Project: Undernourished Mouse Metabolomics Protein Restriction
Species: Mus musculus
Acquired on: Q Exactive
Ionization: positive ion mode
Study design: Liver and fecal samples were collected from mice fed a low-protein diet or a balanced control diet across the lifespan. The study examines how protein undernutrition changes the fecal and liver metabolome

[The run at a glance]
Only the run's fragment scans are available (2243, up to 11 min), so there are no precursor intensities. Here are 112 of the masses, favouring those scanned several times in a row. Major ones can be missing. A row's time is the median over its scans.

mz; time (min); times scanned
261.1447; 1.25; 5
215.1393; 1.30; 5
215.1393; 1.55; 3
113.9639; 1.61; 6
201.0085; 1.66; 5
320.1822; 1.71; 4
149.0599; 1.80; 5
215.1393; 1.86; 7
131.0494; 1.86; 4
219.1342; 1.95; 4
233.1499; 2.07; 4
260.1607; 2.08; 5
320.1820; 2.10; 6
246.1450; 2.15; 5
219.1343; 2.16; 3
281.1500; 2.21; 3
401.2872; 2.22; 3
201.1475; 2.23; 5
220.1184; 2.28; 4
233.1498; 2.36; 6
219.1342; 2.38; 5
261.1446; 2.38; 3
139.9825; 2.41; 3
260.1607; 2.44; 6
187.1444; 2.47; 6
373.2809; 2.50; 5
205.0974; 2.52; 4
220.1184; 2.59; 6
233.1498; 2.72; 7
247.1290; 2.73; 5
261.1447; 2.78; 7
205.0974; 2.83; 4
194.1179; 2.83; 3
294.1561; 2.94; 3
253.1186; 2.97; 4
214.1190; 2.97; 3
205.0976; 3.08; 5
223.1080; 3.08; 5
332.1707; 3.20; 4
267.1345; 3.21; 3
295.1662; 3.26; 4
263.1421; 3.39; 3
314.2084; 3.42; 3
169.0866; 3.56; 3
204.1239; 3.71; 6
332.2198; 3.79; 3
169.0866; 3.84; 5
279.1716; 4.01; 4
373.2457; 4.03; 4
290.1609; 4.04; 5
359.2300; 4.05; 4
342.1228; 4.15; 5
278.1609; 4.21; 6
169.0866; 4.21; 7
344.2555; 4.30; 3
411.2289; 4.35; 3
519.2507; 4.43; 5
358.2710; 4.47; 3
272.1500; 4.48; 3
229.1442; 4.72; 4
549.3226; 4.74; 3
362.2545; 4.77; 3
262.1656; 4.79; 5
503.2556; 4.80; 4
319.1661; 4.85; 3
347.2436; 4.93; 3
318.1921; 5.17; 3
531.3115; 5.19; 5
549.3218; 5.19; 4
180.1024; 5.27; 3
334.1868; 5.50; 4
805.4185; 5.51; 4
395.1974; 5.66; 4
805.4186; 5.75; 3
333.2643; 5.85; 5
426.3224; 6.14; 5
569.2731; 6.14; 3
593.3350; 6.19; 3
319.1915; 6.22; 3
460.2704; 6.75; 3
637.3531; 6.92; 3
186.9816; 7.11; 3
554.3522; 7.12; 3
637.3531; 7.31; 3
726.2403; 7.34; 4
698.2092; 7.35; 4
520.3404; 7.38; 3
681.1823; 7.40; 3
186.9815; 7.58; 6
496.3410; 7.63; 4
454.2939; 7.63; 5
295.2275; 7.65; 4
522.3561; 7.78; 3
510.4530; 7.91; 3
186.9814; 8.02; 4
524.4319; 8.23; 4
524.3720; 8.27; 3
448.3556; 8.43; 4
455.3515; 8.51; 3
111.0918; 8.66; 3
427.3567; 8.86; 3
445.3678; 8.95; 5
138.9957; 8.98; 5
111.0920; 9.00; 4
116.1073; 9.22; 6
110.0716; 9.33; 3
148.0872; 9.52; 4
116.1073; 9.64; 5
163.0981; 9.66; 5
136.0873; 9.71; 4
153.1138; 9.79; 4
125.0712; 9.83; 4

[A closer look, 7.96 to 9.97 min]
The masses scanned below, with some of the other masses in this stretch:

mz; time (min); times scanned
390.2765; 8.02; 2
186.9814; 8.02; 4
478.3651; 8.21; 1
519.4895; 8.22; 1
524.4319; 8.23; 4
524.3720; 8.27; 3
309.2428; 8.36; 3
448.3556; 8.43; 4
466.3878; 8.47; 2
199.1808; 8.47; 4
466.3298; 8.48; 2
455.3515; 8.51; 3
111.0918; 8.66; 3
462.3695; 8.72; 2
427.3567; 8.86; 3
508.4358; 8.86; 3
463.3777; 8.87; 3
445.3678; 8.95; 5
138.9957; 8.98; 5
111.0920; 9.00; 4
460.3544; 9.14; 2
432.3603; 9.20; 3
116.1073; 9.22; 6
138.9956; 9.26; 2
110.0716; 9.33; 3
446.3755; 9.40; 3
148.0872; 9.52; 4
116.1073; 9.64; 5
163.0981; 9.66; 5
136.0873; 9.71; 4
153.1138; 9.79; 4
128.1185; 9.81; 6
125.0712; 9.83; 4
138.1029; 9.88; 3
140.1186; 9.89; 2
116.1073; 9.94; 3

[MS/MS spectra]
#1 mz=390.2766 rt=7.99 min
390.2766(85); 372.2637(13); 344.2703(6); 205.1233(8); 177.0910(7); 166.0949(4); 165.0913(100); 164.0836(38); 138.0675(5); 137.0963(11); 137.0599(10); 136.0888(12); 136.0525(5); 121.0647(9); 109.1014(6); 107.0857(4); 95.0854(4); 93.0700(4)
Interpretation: Level 4: C22H35N3O3 | [M+H]+.
Fragment ions: 93.0700: C7H9+; 109.1014: C8H13+; 121.0647: C8H9O+; 136.0888: C9H12O+•; 137.0599: C8H9O2+; 137.0963: C9H13O+; 164.0836: C10H12O2+•; 165.0913: C10H13O2+; 177.0910: C11H13O2+; 205.1233: C13H17O2+; 344.2703: C21H34N3O+; 372.2637: C22H34N3O2+; 390.2766: C22H36N3O3+ precursor

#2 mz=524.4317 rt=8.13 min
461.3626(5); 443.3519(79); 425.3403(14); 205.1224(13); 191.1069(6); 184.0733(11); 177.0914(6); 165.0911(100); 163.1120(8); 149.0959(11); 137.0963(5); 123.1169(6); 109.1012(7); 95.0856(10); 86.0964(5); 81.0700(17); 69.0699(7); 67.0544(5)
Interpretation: The ion is C31H58NO5+.
Fragment ions: 67.0544: C5H7+; 69.0699: C5H9+; 81.0700: C6H9+; 95.0856: C7H11+; 109.1012: C8H13+; 123.1169: C9H15+; 137.0963: C9H13O+; 149.0959: C10H13O+; 163.1120: C11H15O+; 165.0911: C10H13O2+; 177.0914: C11H13O2+; 191.1069: C12H15O2+; 205.1224: C13H17O2+; 425.3403: C29H45O2+; 443.3519: C29H47O3+; 461.3626: C29H49O4+

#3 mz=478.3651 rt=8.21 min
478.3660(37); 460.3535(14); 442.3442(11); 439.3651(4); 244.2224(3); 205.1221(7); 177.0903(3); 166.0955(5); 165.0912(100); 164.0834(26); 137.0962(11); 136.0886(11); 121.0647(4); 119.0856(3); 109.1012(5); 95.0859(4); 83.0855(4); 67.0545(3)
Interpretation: C27H48N3O4+ fits the precursor's mass; [M+H]+ of C27H47N3O4. Structure not assigned.
Fragment ions: 83.0855: C6H11+; 109.1012: C8H13+; 136.0886: C9H12O+•; 137.0962: C9H13O+; 164.0834: C10H12O2+•; 165.0912: C10H13O2+; 205.1221: C13H17O2+; 442.3442: C27H44N3O2+; 460.3535: C27H46N3O3+; 478.3660: C27H48N3O4+ precursor

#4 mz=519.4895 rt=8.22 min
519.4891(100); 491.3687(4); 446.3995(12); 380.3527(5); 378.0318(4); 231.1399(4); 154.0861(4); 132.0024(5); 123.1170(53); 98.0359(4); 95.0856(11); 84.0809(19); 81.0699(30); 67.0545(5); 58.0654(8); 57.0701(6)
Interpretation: The ion is C33H63N2O2+.
Fragment ions: 57.0701: C4H9+; 58.0654: C3H8N+; 67.0545: C5H7+; 81.0699: C6H9+; 84.0809: C5H10N+; 95.0856: C7H11+; 123.1170: C9H15+; 154.0861: C8H12NO2+; 380.3527: C24H46NO2+; 446.3995: C29H52NO2+; 519.4891: C33H63N2O2+ precursor

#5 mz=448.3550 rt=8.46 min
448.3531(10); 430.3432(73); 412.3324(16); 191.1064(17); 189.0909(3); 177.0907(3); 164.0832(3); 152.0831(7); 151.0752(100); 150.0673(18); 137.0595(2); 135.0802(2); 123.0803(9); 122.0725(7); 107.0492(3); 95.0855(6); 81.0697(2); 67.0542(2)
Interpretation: Ion C26H46N3O3+; neutral C26H45N3O3, RDBE 6; structure open.
Fragment ions: 95.0855: C7H11+; 123.0803: C8H11O+; 150.0673: C7H8N3O+; 151.0752: C9H11O2+; 191.1064: C12H15O2+; 412.3324: C26H42N3O+; 430.3432: C26H44N3O2+; 448.3531: C26H46N3O3+ precursor

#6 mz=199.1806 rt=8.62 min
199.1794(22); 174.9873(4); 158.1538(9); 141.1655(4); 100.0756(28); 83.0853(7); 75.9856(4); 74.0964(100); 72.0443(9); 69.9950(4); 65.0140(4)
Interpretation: C11H23N2O+; most likely C11H22N2O as [M+H]+. No structure assigned.
Fragment ions: 72.0443: C3H6NO+; 74.0964: C4H12N+; 83.0853: C6H11+; 100.0756: C5H10NO+; 158.1538: C9H20NO+; 199.1794: C11H23N2O+ precursor
Ranked candidates for C11H22N2O [M+H]+: 3-cyclohexyl-1,1-diethylurea, CCN(CC)C(=O)NC1CCCCC1 (0.36); not listed (0.64)

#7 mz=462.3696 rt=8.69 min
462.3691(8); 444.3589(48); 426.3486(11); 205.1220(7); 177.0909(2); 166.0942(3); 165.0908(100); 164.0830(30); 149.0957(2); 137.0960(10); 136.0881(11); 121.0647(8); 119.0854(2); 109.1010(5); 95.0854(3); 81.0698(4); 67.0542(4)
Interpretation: Ion C27H48N3O3+; neutral C27H47N3O3, RDBE 6; structure open.
Fragment ions: 81.0698: C6H9+; 109.1010: C8H13+; 121.0647: C8H9O+; 136.0881: C9H12O+•; 137.0960: C9H13O+; 165.0908: C10H13O2+; 205.1220: C13H17O2+; 426.3486: C27H44N3O+; 444.3589: C27H46N3O2+; 462.3691: C27H48N3O3+ precursor

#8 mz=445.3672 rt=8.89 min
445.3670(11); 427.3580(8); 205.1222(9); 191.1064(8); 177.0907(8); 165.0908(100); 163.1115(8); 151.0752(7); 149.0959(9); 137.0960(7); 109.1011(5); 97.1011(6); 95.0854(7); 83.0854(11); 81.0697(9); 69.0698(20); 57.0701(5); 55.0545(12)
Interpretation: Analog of alpha-TOCHOPHERYL ACETATE (CC(=O)Oc1c(C)c(C)c2c(c1C)CCC(C)(CCCC(C)CCCC(C)CCCC(C)C)O2); mass difference -28.0313, -C2H4. (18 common, 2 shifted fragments) Ion C29H49O3+, neutral C29H48O3. Treat the relationship as a lead only.
Fragment ions: 55.0545: C4H7+; 57.0701: C4H9+; 69.0698: C5H9+; 81.0697: C6H9+; 83.0854: C6H11+; 95.0854: C7H11+; 97.1011: C7H13+; 109.1011: C8H13+; 137.0960: C9H13O+; 149.0959: C10H13O+; 165.0908: C10H13O2+; 445.3670: C29H49O3+ precursor

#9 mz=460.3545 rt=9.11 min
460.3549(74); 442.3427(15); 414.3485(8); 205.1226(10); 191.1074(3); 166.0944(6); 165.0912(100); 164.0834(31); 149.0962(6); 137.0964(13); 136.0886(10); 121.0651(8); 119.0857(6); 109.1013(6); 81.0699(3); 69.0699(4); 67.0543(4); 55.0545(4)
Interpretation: Best formula C27H45N3O3 as [M+H]+; not identified further.
Fragment ions: 69.0699: C5H9+; 109.1013: C8H13+; 119.0857: C9H11+; 121.0651: C8H9O+; 137.0964: C9H13O+; 149.0962: C10H13O+; 164.0834: C10H12O2+•; 165.0912: C10H13O2+; 205.1226: C13H17O2+; 414.3485: C26H44N3O+; 442.3427: C27H44N3O2+; 460.3549: C27H46N3O3+ precursor

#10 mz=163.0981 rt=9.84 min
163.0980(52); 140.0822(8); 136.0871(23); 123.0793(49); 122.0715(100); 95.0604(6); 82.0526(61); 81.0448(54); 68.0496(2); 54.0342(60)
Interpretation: The ion is C8H11N4+.
Fragment ions: 54.0342: C3H4N+; 81.0448: C4H5N2+; 95.0604: C5H7N2+; 122.0715: C6H8N3+; 123.0793: C6H9N3+•; 136.0871: C7H10N3+; 163.0980: C8H11N4+ precursor

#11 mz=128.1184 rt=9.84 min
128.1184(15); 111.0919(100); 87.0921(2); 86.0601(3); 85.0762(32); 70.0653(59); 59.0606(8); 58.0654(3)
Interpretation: The ion is C6H14N3+.
Fragment ions: 59.0606: C2H7N2+; 70.0653: C4H8N+; 85.0762: C4H9N2+; 111.0919: C6H11N2+; 128.1184: C6H14N3+ precursor
Ranked candidates for C6H13N3 [M+H]+: 2-(2-methyl-4,5-dihydroimidazol-1-yl)ethanamine, CC1=NCCN1CCN (0.10); not listed (0.90)

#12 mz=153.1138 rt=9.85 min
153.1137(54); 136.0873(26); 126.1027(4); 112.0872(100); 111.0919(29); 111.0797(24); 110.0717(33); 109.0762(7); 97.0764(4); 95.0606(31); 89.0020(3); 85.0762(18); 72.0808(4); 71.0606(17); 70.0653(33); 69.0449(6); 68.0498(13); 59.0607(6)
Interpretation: The ion is C7H13N4+.
Fragment ions: 59.0607: C2H7N2+; 68.0498: C4H6N+; 69.0449: C3H5N2+; 70.0653: C4H8N+; 71.0606: C3H7N2+; 85.0762: C4H9N2+; 95.0606: C5H7N2+; 109.0762: C6H9N2+; 110.0717: C5H8N3+; 111.0919: C6H11N2+; 112.0872: C5H10N3+; 136.0873: C7H10N3+; 153.1137: C7H13N4+ precursor

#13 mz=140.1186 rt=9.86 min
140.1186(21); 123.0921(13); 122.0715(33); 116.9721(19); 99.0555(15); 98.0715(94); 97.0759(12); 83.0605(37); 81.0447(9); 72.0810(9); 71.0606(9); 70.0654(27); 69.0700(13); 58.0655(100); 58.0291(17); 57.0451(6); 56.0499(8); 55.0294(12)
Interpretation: C7H14N3+; most likely C7H13N3 as [M+H]+. No structure assigned.
Fragment ions: 55.0294: C2H3N2+; 56.0499: C3H6N+; 57.0451: C2H5N2+; 58.0655: C3H8N+; 69.0700: C5H9+; 70.0654: C4H8N+; 71.0606: C3H7N2+; 72.0810: C4H10N+; 81.0447: C4H5N2+; 83.0605: C4H7N2+; 97.0759: C5H9N2+; 98.0715: C4H8N3+; 123.0921: C7H11N2+; 140.1186: C7H14N3+ precursor

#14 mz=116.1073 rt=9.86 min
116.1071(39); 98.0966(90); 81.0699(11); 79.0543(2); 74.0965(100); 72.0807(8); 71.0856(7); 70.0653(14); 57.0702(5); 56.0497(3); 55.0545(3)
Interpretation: The ion is C6H14NO+.
Fragment ions: 57.0702: C4H9+; 70.0653: C4H8N+; 71.0856: C5H11+; 72.0807: C4H10N+; 74.0965: C4H12N+; 81.0699: C6H9+; 98.0966: C6H12N+; 116.1071: C6H14NO+ precursor

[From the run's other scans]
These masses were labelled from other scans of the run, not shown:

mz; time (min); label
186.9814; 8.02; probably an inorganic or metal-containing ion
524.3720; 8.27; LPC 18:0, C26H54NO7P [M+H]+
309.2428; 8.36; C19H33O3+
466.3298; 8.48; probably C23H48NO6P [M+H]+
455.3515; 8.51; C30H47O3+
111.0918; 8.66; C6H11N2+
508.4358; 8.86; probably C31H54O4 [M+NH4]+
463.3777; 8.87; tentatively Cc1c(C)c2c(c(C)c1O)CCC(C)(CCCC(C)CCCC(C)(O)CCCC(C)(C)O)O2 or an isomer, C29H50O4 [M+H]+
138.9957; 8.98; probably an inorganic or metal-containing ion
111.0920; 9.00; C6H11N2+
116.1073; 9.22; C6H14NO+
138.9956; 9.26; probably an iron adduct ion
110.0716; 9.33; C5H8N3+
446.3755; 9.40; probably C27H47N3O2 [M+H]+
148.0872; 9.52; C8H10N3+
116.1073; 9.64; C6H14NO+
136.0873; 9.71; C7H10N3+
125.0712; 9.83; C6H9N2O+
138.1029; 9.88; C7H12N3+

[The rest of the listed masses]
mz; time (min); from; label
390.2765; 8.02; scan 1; probably C22H35N3O3 [M+H]+
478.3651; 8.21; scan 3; probably C27H47N3O4 [M+H]+
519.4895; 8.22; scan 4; C33H63N2O2+
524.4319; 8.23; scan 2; C31H58NO5+
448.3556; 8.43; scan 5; C26H46N3O3+
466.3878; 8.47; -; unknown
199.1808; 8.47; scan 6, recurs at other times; probably C11H22N2O [M+H]+ (perhaps background, or a peak's tail)
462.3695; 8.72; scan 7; C27H48N3O3+
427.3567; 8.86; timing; probably [M+H-2H2O]+ of the molecule that gives 463.3777 (C29H50O4)
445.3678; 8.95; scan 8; C29H49O3+
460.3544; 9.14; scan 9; probably C27H45N3O3 [M+H]+
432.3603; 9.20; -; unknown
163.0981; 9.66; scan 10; C8H11N4+
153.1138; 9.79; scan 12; C7H13N4+
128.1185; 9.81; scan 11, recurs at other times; C6H14N3+ (perhaps background, or a peak's tail)
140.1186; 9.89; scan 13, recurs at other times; probably C7H13N3 [M+H]+ (perhaps background, or a peak's tail)
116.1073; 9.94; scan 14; C6H14NO+

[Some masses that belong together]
- At 8.87 min, 2 masses probably come from one molecule, tentatively Cc1c(C)c2c(c(C)c1O)CCC(C)(CCCC(C)CCCC(C)(O)CCCC(C)(C)O)O2 or an isomer (C29H50O4): 463.3777 [M+H]+ and 427.3567 [M+H-2H2O]+.